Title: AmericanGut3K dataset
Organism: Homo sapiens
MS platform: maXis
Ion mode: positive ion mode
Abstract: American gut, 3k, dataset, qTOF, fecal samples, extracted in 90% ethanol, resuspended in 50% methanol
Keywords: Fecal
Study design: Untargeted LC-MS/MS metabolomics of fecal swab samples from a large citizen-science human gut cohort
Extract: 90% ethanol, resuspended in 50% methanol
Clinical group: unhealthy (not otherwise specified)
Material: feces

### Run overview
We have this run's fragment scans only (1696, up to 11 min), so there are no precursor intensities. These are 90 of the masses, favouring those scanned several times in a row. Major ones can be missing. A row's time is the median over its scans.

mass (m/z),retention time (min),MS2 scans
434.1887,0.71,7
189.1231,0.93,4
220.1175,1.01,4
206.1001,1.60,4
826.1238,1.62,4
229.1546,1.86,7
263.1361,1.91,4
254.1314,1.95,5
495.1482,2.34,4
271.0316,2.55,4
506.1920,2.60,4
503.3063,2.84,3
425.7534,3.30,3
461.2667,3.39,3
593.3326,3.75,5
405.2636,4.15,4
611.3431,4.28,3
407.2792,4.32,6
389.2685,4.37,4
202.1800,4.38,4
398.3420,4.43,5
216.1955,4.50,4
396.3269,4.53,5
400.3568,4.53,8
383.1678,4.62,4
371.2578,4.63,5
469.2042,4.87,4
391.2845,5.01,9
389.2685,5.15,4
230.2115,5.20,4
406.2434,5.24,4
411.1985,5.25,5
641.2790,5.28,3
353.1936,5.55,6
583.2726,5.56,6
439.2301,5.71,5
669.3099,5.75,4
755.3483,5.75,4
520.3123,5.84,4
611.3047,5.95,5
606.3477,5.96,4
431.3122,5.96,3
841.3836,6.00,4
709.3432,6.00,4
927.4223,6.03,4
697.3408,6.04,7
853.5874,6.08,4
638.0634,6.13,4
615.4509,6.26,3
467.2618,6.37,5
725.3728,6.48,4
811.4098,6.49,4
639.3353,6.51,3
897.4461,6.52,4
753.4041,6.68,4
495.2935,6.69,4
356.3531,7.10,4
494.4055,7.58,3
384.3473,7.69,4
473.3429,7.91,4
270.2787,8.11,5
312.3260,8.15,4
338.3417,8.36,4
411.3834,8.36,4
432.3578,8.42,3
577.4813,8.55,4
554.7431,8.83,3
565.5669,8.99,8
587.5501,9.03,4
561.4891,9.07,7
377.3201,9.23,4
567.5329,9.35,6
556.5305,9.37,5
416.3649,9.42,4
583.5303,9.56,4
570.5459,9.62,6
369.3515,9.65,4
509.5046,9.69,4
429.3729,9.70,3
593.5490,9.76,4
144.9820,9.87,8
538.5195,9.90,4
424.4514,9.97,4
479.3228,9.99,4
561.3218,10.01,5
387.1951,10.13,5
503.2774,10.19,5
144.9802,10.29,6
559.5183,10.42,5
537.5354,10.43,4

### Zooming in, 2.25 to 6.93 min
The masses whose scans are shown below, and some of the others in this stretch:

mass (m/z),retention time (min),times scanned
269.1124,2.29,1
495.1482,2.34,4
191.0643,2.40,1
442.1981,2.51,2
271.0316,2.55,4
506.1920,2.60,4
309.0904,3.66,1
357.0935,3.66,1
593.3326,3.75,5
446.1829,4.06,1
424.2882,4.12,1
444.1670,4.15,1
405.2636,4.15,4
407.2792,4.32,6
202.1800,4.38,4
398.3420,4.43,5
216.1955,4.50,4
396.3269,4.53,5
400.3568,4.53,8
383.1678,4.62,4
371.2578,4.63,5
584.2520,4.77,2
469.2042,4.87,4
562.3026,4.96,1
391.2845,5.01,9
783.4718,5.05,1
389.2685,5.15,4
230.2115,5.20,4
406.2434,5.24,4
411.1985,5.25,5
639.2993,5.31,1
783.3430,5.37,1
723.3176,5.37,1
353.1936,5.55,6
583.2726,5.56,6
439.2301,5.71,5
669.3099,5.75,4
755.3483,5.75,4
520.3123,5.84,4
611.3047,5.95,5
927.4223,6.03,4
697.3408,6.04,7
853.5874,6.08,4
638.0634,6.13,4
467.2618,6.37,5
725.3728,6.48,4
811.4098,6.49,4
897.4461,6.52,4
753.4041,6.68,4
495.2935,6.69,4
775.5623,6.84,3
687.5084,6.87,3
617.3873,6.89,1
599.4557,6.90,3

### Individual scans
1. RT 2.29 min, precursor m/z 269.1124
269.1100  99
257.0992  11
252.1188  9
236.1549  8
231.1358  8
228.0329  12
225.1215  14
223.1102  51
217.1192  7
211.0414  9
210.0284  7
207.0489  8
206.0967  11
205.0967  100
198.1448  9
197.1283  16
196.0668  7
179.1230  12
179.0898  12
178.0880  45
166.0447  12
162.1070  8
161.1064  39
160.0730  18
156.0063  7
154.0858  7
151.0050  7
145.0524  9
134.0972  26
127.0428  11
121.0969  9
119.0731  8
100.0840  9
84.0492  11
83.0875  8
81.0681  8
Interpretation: Neutral losses: CO2 to 225.1215, CH2O2 + H2O to 205.0967. Fragments with one fitting formula: 161.1064 C10H13N2+, 154.0858 C8H12NO2+, 121.0969 C4H13N2O2+. Formula: undetermined. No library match.

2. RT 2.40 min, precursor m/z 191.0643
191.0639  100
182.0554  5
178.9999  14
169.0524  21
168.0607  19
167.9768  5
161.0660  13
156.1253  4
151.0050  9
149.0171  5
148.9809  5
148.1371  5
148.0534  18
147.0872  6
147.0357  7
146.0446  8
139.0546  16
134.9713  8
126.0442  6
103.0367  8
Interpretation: Neutral losses: C3H6 to 149.0171. Fragments with one fitting formula: 146.0446 C5H8NO4+. Formula: undetermined. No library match.

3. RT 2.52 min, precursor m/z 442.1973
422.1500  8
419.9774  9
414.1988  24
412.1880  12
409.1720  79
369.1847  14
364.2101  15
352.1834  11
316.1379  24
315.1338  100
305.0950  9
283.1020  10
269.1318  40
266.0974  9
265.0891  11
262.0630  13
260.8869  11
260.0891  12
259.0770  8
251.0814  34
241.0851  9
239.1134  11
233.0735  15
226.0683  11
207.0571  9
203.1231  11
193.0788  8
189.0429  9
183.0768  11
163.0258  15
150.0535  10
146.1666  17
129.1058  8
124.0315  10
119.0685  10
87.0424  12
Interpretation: Formula: undetermined. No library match.

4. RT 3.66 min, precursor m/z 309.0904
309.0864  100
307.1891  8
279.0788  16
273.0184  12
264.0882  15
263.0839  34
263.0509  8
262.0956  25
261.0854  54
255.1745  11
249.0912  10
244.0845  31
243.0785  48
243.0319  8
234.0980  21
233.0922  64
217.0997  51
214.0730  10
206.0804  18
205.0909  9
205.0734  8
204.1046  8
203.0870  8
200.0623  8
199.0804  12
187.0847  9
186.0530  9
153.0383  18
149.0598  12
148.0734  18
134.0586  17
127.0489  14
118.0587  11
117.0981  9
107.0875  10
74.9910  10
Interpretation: Neutral losses: CH2O to 279.0788, CH2O2 to 263.0839, CH4S to 261.0854. Formula: undetermined. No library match.

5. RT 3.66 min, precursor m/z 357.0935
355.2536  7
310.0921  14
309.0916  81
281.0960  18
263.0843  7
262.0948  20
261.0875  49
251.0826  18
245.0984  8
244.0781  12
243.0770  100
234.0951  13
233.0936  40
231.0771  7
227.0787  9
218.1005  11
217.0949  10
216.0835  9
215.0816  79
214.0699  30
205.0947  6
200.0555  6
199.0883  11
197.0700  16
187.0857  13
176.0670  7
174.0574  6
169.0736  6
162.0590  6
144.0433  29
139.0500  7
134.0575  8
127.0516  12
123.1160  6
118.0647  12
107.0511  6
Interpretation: Ion formula C15H21N2O4S2+; adduct and structure open.

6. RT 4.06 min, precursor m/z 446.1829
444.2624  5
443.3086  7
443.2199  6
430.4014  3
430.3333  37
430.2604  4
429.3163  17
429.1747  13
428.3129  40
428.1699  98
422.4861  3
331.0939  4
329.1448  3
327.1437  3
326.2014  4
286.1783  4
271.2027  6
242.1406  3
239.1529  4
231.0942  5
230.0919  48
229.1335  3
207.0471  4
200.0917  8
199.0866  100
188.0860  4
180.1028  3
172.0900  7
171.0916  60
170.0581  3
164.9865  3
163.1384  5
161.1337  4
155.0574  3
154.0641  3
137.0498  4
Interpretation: Tentatively Fumiquinazoline a, CC1NC2N(C1=O)c1ccccc1C2(O)CC1C(O)=NC(C)c2nc3ccccc3c(=O)n21 or a related isomer (C24H23N5O4, [M+H]+). Class: Diazanaphthalenes.
Assigned peaks: 428.1699: C24H22N5O3+; 230.0919: C12H12N3O2+; 199.0866: C12H11N2O+; 171.0916: C11H11N2+
Structure candidates for C24H23N5O4 [M+H]+, most likely first: Fumiquinazoline a, CC1NC2N(C1=O)c1ccccc1C2(O)CC1C(O)=NC(C)c2nc3ccccc3c(=O)n21 0.45; CC1=NC(O)C(CC2(O)c3ccccc3N3C(=O)C(C)NC32)n2c1nc1ccccc1c2=O 0.08; none of these 0.47

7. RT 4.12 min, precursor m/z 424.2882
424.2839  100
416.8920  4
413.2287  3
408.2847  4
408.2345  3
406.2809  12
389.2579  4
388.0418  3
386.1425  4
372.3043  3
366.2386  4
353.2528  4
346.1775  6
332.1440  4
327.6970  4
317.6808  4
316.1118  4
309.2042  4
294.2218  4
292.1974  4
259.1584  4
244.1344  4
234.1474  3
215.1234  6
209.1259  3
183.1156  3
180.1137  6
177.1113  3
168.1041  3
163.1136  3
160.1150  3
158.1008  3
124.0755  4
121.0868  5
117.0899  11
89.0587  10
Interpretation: Fragments with one fitting formula: 124.0755 C7H10NO+, 89.0587 C4H9O2+. Formula: undetermined. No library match.

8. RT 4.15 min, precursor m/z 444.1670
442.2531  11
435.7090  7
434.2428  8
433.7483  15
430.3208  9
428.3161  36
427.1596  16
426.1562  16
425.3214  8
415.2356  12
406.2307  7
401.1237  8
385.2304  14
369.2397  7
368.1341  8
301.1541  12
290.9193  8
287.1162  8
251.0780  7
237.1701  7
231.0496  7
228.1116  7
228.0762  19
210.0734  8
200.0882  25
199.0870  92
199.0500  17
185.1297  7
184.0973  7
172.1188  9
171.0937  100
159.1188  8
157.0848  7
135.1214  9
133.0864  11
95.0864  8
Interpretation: Likely formula C24H21N5O4 ([M+H]+, ion C24H22N5O4+). Much of the strong signal is not assigned to this ion.

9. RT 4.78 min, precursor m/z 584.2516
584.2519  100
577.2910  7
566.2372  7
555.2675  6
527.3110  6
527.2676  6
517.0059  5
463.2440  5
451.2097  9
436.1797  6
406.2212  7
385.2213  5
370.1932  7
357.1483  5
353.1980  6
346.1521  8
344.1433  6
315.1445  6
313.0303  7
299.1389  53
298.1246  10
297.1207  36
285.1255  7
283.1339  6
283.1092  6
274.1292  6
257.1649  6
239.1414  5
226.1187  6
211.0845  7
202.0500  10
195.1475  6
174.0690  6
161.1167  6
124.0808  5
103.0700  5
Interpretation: Fragments with one fitting formula: 161.1167 C8H17O3+. Formula: undetermined. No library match.

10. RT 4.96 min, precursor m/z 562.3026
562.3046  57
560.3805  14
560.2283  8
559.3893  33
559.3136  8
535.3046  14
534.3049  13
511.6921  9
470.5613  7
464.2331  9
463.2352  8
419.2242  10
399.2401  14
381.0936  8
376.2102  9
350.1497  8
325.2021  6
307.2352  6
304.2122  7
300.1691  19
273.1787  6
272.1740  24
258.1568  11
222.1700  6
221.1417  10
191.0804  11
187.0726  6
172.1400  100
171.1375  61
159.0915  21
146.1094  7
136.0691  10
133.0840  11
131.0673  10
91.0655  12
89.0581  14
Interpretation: Neutral losses: CO to 534.3049. Fragments with one fitting formula: 171.1375 C10H19O2+, 159.0915 C10H11N2+. Formula: undetermined. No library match.

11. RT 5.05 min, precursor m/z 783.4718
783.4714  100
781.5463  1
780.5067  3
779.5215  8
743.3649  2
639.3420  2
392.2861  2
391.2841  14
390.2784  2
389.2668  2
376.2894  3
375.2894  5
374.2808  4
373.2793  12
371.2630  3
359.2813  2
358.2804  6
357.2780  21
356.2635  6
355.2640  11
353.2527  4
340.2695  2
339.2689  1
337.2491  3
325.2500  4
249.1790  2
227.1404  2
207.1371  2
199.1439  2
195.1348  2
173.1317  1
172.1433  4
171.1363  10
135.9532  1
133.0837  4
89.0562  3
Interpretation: Best ion formula, uncertain: C36H72NaO16+. This scan alone may not settle the call.

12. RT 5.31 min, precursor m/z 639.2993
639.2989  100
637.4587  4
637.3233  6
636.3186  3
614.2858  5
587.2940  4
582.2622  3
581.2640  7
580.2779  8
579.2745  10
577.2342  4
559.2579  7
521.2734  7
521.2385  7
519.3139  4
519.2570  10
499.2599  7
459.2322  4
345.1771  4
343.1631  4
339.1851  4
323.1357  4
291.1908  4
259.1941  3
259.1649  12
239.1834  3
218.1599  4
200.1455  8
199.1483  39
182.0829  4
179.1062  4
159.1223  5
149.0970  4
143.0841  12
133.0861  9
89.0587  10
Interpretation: Best ion formula, uncertain: C30H48NaO13+. This scan alone may not settle the call.

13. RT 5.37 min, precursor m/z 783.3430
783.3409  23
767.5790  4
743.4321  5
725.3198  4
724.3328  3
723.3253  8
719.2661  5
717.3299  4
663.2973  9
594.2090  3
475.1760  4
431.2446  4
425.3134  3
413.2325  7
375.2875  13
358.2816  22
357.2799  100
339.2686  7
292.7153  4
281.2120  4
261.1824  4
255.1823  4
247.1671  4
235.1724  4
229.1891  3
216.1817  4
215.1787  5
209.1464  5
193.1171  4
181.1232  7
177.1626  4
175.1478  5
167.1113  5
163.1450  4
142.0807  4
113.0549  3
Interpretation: Best ion formula, uncertain: C36H56NaO17+. This scan alone may not settle the call.

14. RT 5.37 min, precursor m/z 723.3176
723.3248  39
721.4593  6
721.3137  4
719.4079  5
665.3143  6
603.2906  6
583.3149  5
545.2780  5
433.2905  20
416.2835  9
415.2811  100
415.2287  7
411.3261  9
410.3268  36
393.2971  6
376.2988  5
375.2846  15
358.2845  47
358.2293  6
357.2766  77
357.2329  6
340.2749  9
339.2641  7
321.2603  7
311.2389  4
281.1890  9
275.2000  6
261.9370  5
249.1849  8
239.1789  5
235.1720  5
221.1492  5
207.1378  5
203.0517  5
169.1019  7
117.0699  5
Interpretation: Best ion formula, uncertain: C34H52NaO15+. This scan alone may not settle the call.
Assigned peaks: 723.3248: precursor; 665.3143: C34H49O13+; 545.2780: C23H45O14+; 433.2905: C24H42NaO5+; 415.2287: C19H36NaO8+; 375.2846: C22H40NaO3+; 358.2845: C24H38O2+•; 357.2766: C24H37O2+; 339.2641: C22H36NaO+; 281.1890: C20H25O+; 275.2000: C18H27O2+; 239.1789: C18H23+; 207.1378: C13H19O2+; 203.0517: C6H12NaO6+; 117.0699: C9H9+

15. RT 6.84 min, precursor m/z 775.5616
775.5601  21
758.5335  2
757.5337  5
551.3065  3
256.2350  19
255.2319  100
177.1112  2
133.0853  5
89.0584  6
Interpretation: Best ion formula, uncertain: C39H81O14+. What was isolated is the M+2 isotope of that ion.

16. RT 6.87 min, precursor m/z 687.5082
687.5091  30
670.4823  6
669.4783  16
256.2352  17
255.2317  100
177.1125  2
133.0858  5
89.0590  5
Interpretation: Best ion formula, uncertain: C35H73O12+. What was isolated is the M+2 isotope of that ion.

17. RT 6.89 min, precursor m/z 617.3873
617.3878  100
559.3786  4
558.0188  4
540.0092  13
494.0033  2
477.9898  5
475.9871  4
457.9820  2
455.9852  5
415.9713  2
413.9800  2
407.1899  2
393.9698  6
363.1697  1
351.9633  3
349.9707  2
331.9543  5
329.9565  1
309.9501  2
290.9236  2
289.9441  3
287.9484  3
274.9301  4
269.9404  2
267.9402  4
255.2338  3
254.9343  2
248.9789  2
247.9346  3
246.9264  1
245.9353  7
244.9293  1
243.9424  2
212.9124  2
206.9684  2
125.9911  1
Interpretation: Best ion formula, uncertain: C30H58NaO11+. This scan alone may not settle the call.

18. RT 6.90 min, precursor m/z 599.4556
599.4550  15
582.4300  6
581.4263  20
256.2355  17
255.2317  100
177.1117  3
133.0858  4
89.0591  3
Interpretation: Best ion formula, uncertain: C31H65O10+. What was isolated is the M+2 isotope of that ion.

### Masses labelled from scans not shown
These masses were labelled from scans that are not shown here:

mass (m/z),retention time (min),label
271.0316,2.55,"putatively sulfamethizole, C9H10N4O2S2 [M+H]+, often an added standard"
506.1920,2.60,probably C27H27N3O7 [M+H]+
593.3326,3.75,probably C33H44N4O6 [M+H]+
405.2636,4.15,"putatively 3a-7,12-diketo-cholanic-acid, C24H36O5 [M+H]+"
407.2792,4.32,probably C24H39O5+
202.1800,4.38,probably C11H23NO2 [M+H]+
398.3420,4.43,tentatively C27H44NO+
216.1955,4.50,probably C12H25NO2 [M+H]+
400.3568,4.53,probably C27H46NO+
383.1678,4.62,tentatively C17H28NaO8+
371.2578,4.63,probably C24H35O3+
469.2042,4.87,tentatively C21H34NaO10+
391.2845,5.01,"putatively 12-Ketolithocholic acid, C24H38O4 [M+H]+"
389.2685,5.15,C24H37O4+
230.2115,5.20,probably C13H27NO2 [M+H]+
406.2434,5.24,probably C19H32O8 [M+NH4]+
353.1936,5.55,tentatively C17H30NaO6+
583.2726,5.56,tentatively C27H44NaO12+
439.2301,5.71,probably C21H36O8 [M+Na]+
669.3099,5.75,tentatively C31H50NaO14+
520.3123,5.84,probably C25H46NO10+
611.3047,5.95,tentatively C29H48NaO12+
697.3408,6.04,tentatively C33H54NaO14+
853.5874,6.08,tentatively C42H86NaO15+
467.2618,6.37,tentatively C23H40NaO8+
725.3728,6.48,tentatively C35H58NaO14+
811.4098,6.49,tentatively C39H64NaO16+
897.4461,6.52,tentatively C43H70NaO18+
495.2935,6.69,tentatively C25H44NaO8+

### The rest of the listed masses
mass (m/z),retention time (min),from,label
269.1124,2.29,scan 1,not assigned
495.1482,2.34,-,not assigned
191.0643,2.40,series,"probably a PEG-type polymer or detergent, in a series with steps of C2H4O"
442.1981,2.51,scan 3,not assigned
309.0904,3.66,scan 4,not assigned
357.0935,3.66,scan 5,probably C15H21N2O4S2+
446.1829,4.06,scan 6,"tentatively Fumiquinazoline a or an isomer, C24H23N5O4 [M+H]+"
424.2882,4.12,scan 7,not assigned
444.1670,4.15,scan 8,probably C24H21N5O4 [M+H]+ (the spectrum may be mixed)
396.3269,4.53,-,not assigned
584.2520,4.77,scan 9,not assigned
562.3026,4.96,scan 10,not assigned
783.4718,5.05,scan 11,tentatively C36H72NaO16+
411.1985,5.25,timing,probably [M+Na]+ of the molecule that gives 406.2434 (C19H32O8)
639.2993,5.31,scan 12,tentatively C30H48NaO13+
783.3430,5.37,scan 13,tentatively C36H56NaO17+
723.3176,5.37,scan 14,tentatively C34H52NaO15+
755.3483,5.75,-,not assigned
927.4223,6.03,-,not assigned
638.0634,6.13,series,"probably a PEG-type polymer or detergent, in a series with steps of C2H4O"
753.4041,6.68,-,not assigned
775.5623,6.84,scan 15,perhaps an isotope peak of C39H81O14+
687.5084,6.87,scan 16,perhaps an isotope peak of C35H73O12+
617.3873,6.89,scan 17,tentatively C30H58NaO11+
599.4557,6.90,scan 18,perhaps an isotope peak of C31H65O10+

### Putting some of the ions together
- At 5.24 min, 2 masses probably come from one molecule, C19H32O8: 406.2434 [M+NH4]+ and 411.1985 [M+Na]+.